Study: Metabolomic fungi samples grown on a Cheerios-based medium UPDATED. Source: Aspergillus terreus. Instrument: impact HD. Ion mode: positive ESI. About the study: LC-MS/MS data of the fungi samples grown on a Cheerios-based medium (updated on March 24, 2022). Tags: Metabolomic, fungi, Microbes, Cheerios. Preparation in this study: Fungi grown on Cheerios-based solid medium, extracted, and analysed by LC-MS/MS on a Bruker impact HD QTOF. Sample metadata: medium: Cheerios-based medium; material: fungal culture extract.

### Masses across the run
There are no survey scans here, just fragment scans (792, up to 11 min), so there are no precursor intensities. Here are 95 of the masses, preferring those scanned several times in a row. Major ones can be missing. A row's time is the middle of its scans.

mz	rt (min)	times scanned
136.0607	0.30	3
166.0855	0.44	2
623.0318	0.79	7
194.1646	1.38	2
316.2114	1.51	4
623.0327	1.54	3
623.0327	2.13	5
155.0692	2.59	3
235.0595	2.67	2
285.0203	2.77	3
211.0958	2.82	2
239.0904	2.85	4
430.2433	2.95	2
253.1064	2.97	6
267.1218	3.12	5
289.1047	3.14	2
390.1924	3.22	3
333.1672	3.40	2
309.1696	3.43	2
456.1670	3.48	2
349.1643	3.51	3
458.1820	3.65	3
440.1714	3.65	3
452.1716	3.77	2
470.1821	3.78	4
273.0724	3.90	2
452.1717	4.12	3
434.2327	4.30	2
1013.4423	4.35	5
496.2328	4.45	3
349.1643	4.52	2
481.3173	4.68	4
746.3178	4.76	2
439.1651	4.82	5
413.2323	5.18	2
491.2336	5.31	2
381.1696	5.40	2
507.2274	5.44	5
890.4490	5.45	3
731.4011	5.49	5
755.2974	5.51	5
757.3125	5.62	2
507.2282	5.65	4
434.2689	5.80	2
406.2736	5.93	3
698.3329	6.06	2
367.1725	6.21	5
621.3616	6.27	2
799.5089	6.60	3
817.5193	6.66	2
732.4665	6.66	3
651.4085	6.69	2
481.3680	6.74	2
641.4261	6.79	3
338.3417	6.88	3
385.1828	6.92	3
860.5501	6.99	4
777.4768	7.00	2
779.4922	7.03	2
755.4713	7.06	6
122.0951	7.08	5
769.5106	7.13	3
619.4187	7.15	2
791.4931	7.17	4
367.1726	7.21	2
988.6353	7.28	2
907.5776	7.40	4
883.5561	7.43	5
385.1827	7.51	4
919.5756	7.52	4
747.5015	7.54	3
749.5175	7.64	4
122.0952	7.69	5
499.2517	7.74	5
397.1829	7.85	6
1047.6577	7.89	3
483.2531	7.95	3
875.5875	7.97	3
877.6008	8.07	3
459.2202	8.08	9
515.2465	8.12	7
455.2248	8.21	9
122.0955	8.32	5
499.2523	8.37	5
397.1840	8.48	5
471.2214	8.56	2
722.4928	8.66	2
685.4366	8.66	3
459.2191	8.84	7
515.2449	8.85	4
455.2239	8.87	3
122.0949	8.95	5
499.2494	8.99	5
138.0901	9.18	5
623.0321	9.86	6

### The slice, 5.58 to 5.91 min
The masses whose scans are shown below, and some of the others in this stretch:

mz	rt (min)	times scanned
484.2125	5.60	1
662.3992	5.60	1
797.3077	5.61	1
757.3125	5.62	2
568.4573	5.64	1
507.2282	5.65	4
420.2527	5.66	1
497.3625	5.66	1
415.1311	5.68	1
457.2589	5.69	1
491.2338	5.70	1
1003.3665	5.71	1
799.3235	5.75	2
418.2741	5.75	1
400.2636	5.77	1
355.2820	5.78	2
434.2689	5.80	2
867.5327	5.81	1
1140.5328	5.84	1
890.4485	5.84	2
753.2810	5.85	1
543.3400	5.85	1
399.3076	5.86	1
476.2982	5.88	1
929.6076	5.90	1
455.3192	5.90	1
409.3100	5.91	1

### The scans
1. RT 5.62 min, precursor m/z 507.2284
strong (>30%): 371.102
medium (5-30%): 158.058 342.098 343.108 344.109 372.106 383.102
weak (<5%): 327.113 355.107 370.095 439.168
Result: Ion C32H31N2O4+, likely [M+H]+ of C32H30N2O4; structure open.
Chance of each structure for C32H30N2O4 [M+H]+: Asterriquinone, C=CC(C)(C)n1cc(C2=C(O)C(=O)C(c3cn(C(C)(C)C=C)c4ccccc34)=C(O)C2=O)c2ccccc21, p=11% | Demethylasterriquinone B1, C=CC(C)(C)c1[nH]c2ccccc2c1C1=C(O)C(=O)C(c2c[nH]c3c(CC=C(C)C)cccc23)=C(O)C1=O, p=7% | C=CC(C)(C)n1cc(C2=C(O)C(=O)C(c3cc4ccccc4n3C(C)(C)C=C)=C(O)C2=O)c2ccccc21, p=4% | isoARQ, C=CC(C)(C)n1cc(C2=C(O)C(=O)C(c3c(CC=C(C)C)[nH]c4ccccc34)=C(O)C2=O)c2ccccc21, p=3% | other, p=75%
Peak formulas, by exact mass: m/z 383.102 C23H15N2O4+ (loss of C9H16) | m/z 371.102 C22H15N2O4+ (loss of C10H16)

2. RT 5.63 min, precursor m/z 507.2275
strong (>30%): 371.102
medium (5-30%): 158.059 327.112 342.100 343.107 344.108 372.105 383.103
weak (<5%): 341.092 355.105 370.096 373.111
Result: Ion C32H31N2O4+, likely [M+H]+ of C32H30N2O4; structure open.
Chance of each structure for C32H30N2O4 [M+H]+: Asterriquinone, C=CC(C)(C)n1cc(C2=C(O)C(=O)C(c3cn(C(C)(C)C=C)c4ccccc34)=C(O)C2=O)c2ccccc21, p=11% | Demethylasterriquinone B1, C=CC(C)(C)c1[nH]c2ccccc2c1C1=C(O)C(=O)C(c2c[nH]c3c(CC=C(C)C)cccc23)=C(O)C1=O, p=7% | C=CC(C)(C)n1cc(C2=C(O)C(=O)C(c3cc4ccccc4n3C(C)(C)C=C)=C(O)C2=O)c2ccccc21, p=4% | isoARQ, C=CC(C)(C)n1cc(C2=C(O)C(=O)C(c3c(CC=C(C)C)[nH]c4ccccc34)=C(O)C2=O)c2ccccc21, p=3% | other, p=75%
Peak formulas, by exact mass: m/z 383.103 C23H15N2O4+ (loss of C9H16) | m/z 371.102 C22H15N2O4+ (loss of C10H16) | m/z 343.107 C21H15N2O3+ (loss of C11H16O) | m/z 327.112 C21H15N2O2+ (loss of C11H16O2) | m/z 158.059 C10H8NO+

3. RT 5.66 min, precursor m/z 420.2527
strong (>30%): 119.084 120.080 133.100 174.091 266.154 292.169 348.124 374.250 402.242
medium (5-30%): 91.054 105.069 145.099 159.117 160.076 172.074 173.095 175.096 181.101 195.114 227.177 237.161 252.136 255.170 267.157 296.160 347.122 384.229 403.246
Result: Tentative composition C27H34NO3+.
Chance of each structure for C27H33NO3 [M+H]+: CC1=CC(C)C2(COC(=O)Nc3ccccc3)COC(CCc3ccccc3)C1C2C, p=38% | C=C1C(C)C2C(Cc3ccccc3)NC(=O)C23C(O)C2C(C)=CC(C)CC4OC1C3C42, p=14% | other, p=48%
Peak formulas, by exact mass: m/z 402.242 C27H32NO2+ (loss of H2O) | m/z 384.229 C27H30NO+ (loss of 2 H2O) | m/z 292.169 C20H22NO+ (loss of C7H12O2) | m/z 266.154 C18H20NO+ (loss of C9H14O2) | m/z 252.136 C17H18NO+ (loss of C10H16O2) | m/z 227.177 C17H23+ (loss of C10H11NO3) | m/z 181.101 C14H13+ | m/z 174.091 C11H12NO+ | m/z 173.095 C12H13O+ | m/z 172.074 C11H10NO+ | m/z 160.076 C10H10NO+ | m/z 159.117 C12H15+ | m/z 133.100 C10H13+ | m/z 120.080 C8H10N+ | m/z 105.069 C8H9+ | m/z 91.054 C7H7+

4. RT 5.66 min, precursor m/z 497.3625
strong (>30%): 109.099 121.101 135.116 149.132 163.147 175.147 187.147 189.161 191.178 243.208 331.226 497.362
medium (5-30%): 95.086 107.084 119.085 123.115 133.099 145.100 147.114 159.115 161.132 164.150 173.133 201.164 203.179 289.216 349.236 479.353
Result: Ion formula C32H49O4+; adduct and structure open. Likely class: Prenol lipids.
Peak formulas, by exact mass: m/z 497.362 C32H49O4+ (precursor) | m/z 479.353 C32H47O3+ (loss of H2O) | m/z 349.236 C21H33O4+ (loss of C11H16) | m/z 331.226 C21H31O3+ (loss of C11H18O) | m/z 289.216 C19H29O2+ | m/z 243.208 C18H27+ | m/z 203.179 C15H23+ | m/z 201.164 C15H21+ | m/z 191.178 C14H23+ | m/z 189.161 C14H21+ | m/z 187.147 C14H19+ | m/z 175.147 C13H19+ | m/z 173.133 C13H17+ | m/z 163.147 C12H19+ | m/z 161.132 C12H17+ | m/z 159.115 C12H15+ | m/z 149.132 C11H17+ | m/z 145.100 C11H13+ | m/z 135.116 C10H15+ | m/z 123.115 C9H15+ | m/z 121.101 C9H13+ | m/z 119.085 C9H11+ | m/z 107.084 C8H11+ | m/z 95.086 C7H11+

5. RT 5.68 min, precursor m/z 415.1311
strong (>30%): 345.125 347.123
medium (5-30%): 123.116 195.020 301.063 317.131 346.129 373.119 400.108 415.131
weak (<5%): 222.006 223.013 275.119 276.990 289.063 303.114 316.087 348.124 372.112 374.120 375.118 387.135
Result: Tentatively Rubrorotiorin, CCC(C)C=C(C)C=CC1=CC2=C(Cl)C(=O)C3(C)OC(=O)C(C(C)=O)=C3C2=CO1 or a related isomer (C23H23ClO5, [M+H]+).
Chance of each structure for C23H23ClO5 [M+H]+: Rubrorotiorin, CCC(C)C=C(C)C=CC1=CC2=C(Cl)C(=O)C3(C)OC(=O)C(C(C)=O)=C3C2=CO1, p=35% | CCC(C)C=C(C)C=CC1=CC2=C(Cl)C3=C(C(C)=O)C(=O)OC3(C)C(=O)C2=CO1, p=16% | other, p=49%
Peak formulas, by exact mass: m/z 415.131 C23H24ClO5+ (precursor) | m/z 387.135 C22H24ClO4+ (loss of CO) | m/z 373.119 C21H22ClO4+ (loss of C2H2O) | m/z 345.125 C20H22ClO3+ (loss of C3H2O2) | m/z 317.131 C19H22ClO2+ (loss of C4H2O3) | m/z 301.063 C17H14ClO3+ (loss of C6H10O2) | m/z 276.990 C13H6ClO5+ (loss of C10H18) | m/z 275.119 C17H20ClO+ (loss of C6H4O4) | m/z 195.020 C10H8ClO2+ | m/z 123.116 C9H15+

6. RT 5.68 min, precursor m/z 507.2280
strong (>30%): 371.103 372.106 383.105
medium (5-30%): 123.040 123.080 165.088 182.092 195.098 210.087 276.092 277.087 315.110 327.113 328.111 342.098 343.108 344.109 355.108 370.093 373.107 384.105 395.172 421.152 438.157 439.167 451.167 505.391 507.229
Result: Tentative composition C32H31N2O4+.
Chance of each structure for C32H30N2O4 [M+H]+: Asterriquinone, C=CC(C)(C)n1cc(C2=C(O)C(=O)C(c3cn(C(C)(C)C=C)c4ccccc34)=C(O)C2=O)c2ccccc21, p=11% | Demethylasterriquinone B1, C=CC(C)(C)c1[nH]c2ccccc2c1C1=C(O)C(=O)C(c2c[nH]c3c(CC=C(C)C)cccc23)=C(O)C1=O, p=7% | C=CC(C)(C)n1cc(C2=C(O)C(=O)C(c3cc4ccccc4n3C(C)(C)C=C)=C(O)C2=O)c2ccccc21, p=4% | isoARQ, C=CC(C)(C)n1cc(C2=C(O)C(=O)C(c3c(CC=C(C)C)[nH]c4ccccc34)=C(O)C2=O)c2ccccc21, p=3% | other, p=75%
Peak formulas, by exact mass: m/z 507.229 C32H31N2O4+ (precursor) | m/z 451.167 C28H23N2O4+ (loss of C4H8) | m/z 421.152 C27H21N2O3+ (loss of C5H10O) | m/z 395.172 C26H23N2O2+ (loss of C6H8O2) | m/z 371.103 C22H15N2O4+ (loss of C10H16) | m/z 370.093 C22H14N2O4+• | m/z 355.108 C22H15N2O3+ (loss of C10H16O) | m/z 328.111 C25H14N+ (loss of C7H17NO4) | m/z 315.110 C20H15N2O2+ (loss of C12H16O2) | m/z 277.087 C21H11N+• | m/z 123.080 C8H11O+ | m/z 123.040 C2H7N2O4+

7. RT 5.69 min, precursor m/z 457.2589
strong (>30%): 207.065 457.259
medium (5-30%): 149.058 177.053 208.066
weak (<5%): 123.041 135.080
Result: Tentative composition C27H37O6+.
Peak formulas, by exact mass: m/z 457.259 C27H37O6+ (precursor) | m/z 207.065 C11H11O4+ | m/z 177.053 C10H9O3+

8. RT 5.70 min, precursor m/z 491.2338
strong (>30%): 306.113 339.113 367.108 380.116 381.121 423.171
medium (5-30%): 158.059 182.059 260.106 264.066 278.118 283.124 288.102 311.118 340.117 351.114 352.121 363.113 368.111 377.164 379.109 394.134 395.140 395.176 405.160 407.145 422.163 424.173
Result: Losses from the precursor: C5H8 to 423.171. No formula scored well. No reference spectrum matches.

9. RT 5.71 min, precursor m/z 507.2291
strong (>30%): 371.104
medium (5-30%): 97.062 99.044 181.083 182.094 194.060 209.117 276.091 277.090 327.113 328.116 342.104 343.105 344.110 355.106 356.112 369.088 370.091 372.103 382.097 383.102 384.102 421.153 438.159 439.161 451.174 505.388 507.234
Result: Tentative composition C32H31N2O4+.
Chance of each structure for C32H30N2O4 [M+H]+: Asterriquinone, C=CC(C)(C)n1cc(C2=C(O)C(=O)C(c3cn(C(C)(C)C=C)c4ccccc34)=C(O)C2=O)c2ccccc21, p=11% | Demethylasterriquinone B1, C=CC(C)(C)c1[nH]c2ccccc2c1C1=C(O)C(=O)C(c2c[nH]c3c(CC=C(C)C)cccc23)=C(O)C1=O, p=7% | C=CC(C)(C)n1cc(C2=C(O)C(=O)C(c3cc4ccccc4n3C(C)(C)C=C)=C(O)C2=O)c2ccccc21, p=4% | isoARQ, C=CC(C)(C)n1cc(C2=C(O)C(=O)C(c3c(CC=C(C)C)[nH]c4ccccc34)=C(O)C2=O)c2ccccc21, p=3% | other, p=75%
Peak formulas, by exact mass: m/z 439.161 C27H23N2O4+ (loss of C5H8) | m/z 421.153 C27H21N2O3+ (loss of C5H10O) | m/z 383.102 C23H15N2O4+ (loss of C9H16) | m/z 371.104 C22H15N2O4+ (loss of C10H16) | m/z 370.091 C22H14N2O4+• | m/z 369.088 C22H13N2O4+ (loss of C10H18) | m/z 356.112 C22H16N2O3+• | m/z 355.106 C22H15N2O3+ (loss of C10H16O) | m/z 343.105 C21H15N2O3+ (loss of C11H16O) | m/z 327.113 C21H15N2O2+ (loss of C11H16O2) | m/z 209.117 C12H17O3+ | m/z 194.060 C13H8NO+ | m/z 99.044 C5H7O2+

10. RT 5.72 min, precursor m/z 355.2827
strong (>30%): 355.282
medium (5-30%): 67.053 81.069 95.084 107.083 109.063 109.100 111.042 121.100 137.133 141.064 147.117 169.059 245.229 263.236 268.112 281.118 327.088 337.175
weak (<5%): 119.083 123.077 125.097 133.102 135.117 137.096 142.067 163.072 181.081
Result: Ion formula C21H39O4+; adduct and structure open.

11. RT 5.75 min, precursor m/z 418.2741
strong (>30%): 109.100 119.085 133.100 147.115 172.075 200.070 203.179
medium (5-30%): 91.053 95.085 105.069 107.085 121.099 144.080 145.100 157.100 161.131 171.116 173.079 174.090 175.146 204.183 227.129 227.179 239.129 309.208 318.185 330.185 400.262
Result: Losses from the precursor: H2O to 400.262. Tentative formulas, best first: C28H36NO2+, score 0.89. Under C28H36NO2+: peaks explained: 400.262 C28H34NO+, 330.185 C23H24NO+, 318.185 C22H24NO+, 227.179 C17H23+, 203.179 C15H23+, 200.070 C12H10NO2+, 175.146 C13H19+, 174.090 C11H12NO+, 172.075 C11H10NO+, 171.116 C13H15+, 161.131 C12H17+, 157.100 C12H13+, 147.115 C11H15+, 145.100 C11H13+, 144.080 C10H10N+, 133.100 C10H13+, 119.085 C9H11+, 109.100 C8H13+, 107.085 C8H11+, 105.069 C8H9+, 95.085 C7H11+, 91.053 C7H7+. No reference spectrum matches.

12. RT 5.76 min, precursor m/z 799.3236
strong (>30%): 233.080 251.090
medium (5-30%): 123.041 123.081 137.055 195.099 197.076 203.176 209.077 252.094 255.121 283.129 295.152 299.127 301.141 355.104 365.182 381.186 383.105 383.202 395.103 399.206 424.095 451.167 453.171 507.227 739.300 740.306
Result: Losses from the precursor: C2H4O2 to 739.300. By mass alone: 123.081 C8H11O+. No formula scored well. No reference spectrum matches.

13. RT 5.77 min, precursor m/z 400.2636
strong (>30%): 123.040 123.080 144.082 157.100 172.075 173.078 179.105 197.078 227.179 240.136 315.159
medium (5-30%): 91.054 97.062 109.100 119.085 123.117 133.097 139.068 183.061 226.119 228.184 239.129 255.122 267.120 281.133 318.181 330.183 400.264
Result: By mass alone: 123.117 C9H15+, 119.085 C9H11+, 109.100 C8H13+, 91.054 C7H7+. No formula scored well. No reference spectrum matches.

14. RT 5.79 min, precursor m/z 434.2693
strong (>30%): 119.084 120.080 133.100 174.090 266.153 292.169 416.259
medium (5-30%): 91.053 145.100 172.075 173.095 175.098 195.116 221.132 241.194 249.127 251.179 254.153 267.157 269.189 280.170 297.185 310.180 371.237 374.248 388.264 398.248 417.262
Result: Tentative composition C28H36NO3+.
Peak formulas, by exact mass: m/z 416.259 C28H34NO2+ (loss of H2O) | m/z 398.248 C28H32NO+ (loss of 2 H2O) | m/z 388.264 C27H34NO+ (loss of CH2O2) | m/z 374.248 C26H32NO+ (loss of C2H4O2) | m/z 371.237 C27H31O+ (loss of CH5NO2) | m/z 310.180 C20H24NO2+ (loss of C8H12O) | m/z 297.185 C20H25O2+ (loss of C8H11NO) | m/z 292.169 C20H22NO+ (loss of C8H14O2) | m/z 280.170 C19H22NO+ (loss of C9H14O2) | m/z 269.189 C19H25O+ (loss of C9H11NO2) | m/z 266.153 C18H20NO+ (loss of C10H16O2) | m/z 254.153 C17H20NO+ (loss of C11H16O2) | m/z 251.179 C19H23+ (loss of C9H13NO3) | m/z 249.127 C18H17O+ (loss of C10H19NO2) | m/z 241.194 C18H25+ (loss of C10H11NO3) | m/z 221.132 C17H17+ | m/z 195.116 C15H15+ | m/z 175.098 C11H13NO+• | m/z 174.090 C11H12NO+ | m/z 173.095 C12H13O+ | m/z 172.075 C11H10NO+ | m/z 145.100 C11H13+ | m/z 133.100 C10H13+ | m/z 120.080 C8H10N+ | m/z 119.084 C9H11+ | m/z 91.053 C7H7+

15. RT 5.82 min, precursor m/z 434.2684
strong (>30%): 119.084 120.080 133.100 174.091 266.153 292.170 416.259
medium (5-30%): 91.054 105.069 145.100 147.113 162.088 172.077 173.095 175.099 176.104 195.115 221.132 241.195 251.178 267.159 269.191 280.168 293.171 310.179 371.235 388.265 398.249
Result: Tentative composition C28H36NO3+.
Peak formulas, by exact mass: m/z 416.259 C28H34NO2+ (loss of H2O) | m/z 388.265 C27H34NO+ (loss of CH2O2) | m/z 371.235 C27H31O+ (loss of CH5NO2) | m/z 310.179 C20H24NO2+ (loss of C8H12O) | m/z 292.170 C20H22NO+ (loss of C8H14O2) | m/z 280.168 C19H22NO+ (loss of C9H14O2) | m/z 269.191 C19H25O+ (loss of C9H11NO2) | m/z 266.153 C18H20NO+ (loss of C10H16O2) | m/z 251.178 C19H23+ (loss of C9H13NO3) | m/z 241.195 C18H25+ (loss of C10H11NO3) | m/z 221.132 C17H17+ | m/z 195.115 C15H15+ | m/z 175.099 C11H13NO+• | m/z 174.091 C11H12NO+ | m/z 173.095 C12H13O+ | m/z 145.100 C11H13+ | m/z 133.100 C10H13+ | m/z 120.080 C8H10N+ | m/z 119.084 C9H11+ | m/z 105.069 C8H9+ | m/z 91.054 C7H7+

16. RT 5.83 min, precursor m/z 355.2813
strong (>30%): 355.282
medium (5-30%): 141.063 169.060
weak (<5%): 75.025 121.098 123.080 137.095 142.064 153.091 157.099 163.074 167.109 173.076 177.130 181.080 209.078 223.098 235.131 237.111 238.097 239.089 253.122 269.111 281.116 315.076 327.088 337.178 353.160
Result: Tentative composition C21H39O4+. This scan alone may not settle the call.

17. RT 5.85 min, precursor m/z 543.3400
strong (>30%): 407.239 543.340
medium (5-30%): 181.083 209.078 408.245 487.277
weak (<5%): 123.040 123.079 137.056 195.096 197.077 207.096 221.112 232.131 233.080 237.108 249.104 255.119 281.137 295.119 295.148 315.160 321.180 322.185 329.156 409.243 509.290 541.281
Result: Losses from the precursor: C4H8 to 487.277. No formula scored well. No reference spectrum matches.

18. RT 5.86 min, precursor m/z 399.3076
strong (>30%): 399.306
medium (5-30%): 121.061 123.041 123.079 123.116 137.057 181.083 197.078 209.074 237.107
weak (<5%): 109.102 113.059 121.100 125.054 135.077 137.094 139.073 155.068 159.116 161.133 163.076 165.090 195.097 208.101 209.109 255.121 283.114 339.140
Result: By mass alone: 159.116 C12H15+, 109.102 C8H13+. No formula scored well. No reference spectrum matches.

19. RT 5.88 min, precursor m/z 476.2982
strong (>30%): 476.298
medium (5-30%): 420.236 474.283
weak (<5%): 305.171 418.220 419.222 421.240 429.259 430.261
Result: Tentative composition C25H43NNaO6+. This scan alone may not settle the call.

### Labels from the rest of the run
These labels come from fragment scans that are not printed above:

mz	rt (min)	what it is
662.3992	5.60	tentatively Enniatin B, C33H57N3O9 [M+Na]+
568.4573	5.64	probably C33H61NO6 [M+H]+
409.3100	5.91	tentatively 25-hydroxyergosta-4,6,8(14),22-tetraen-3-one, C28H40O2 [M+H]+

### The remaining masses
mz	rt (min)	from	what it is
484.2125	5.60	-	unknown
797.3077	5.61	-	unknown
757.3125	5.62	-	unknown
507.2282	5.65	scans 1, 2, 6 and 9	probably C32H30N2O4 [M+H]+
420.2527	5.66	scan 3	tentatively C27H34NO3+
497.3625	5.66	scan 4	C32H49O4+
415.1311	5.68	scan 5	tentatively Rubrorotiorin or an isomer, C23H23ClO5 [M+H]+
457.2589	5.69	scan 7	tentatively C27H37O6+
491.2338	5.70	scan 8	unknown
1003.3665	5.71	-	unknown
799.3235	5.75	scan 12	unknown
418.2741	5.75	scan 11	unknown
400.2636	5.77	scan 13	unknown
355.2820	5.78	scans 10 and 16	probably C21H39O4+
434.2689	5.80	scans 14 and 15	tentatively C28H36NO3+
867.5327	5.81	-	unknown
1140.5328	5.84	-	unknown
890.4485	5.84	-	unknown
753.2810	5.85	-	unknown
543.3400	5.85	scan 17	unknown
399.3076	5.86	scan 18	unknown
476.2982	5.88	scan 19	tentatively C25H43NNaO6+
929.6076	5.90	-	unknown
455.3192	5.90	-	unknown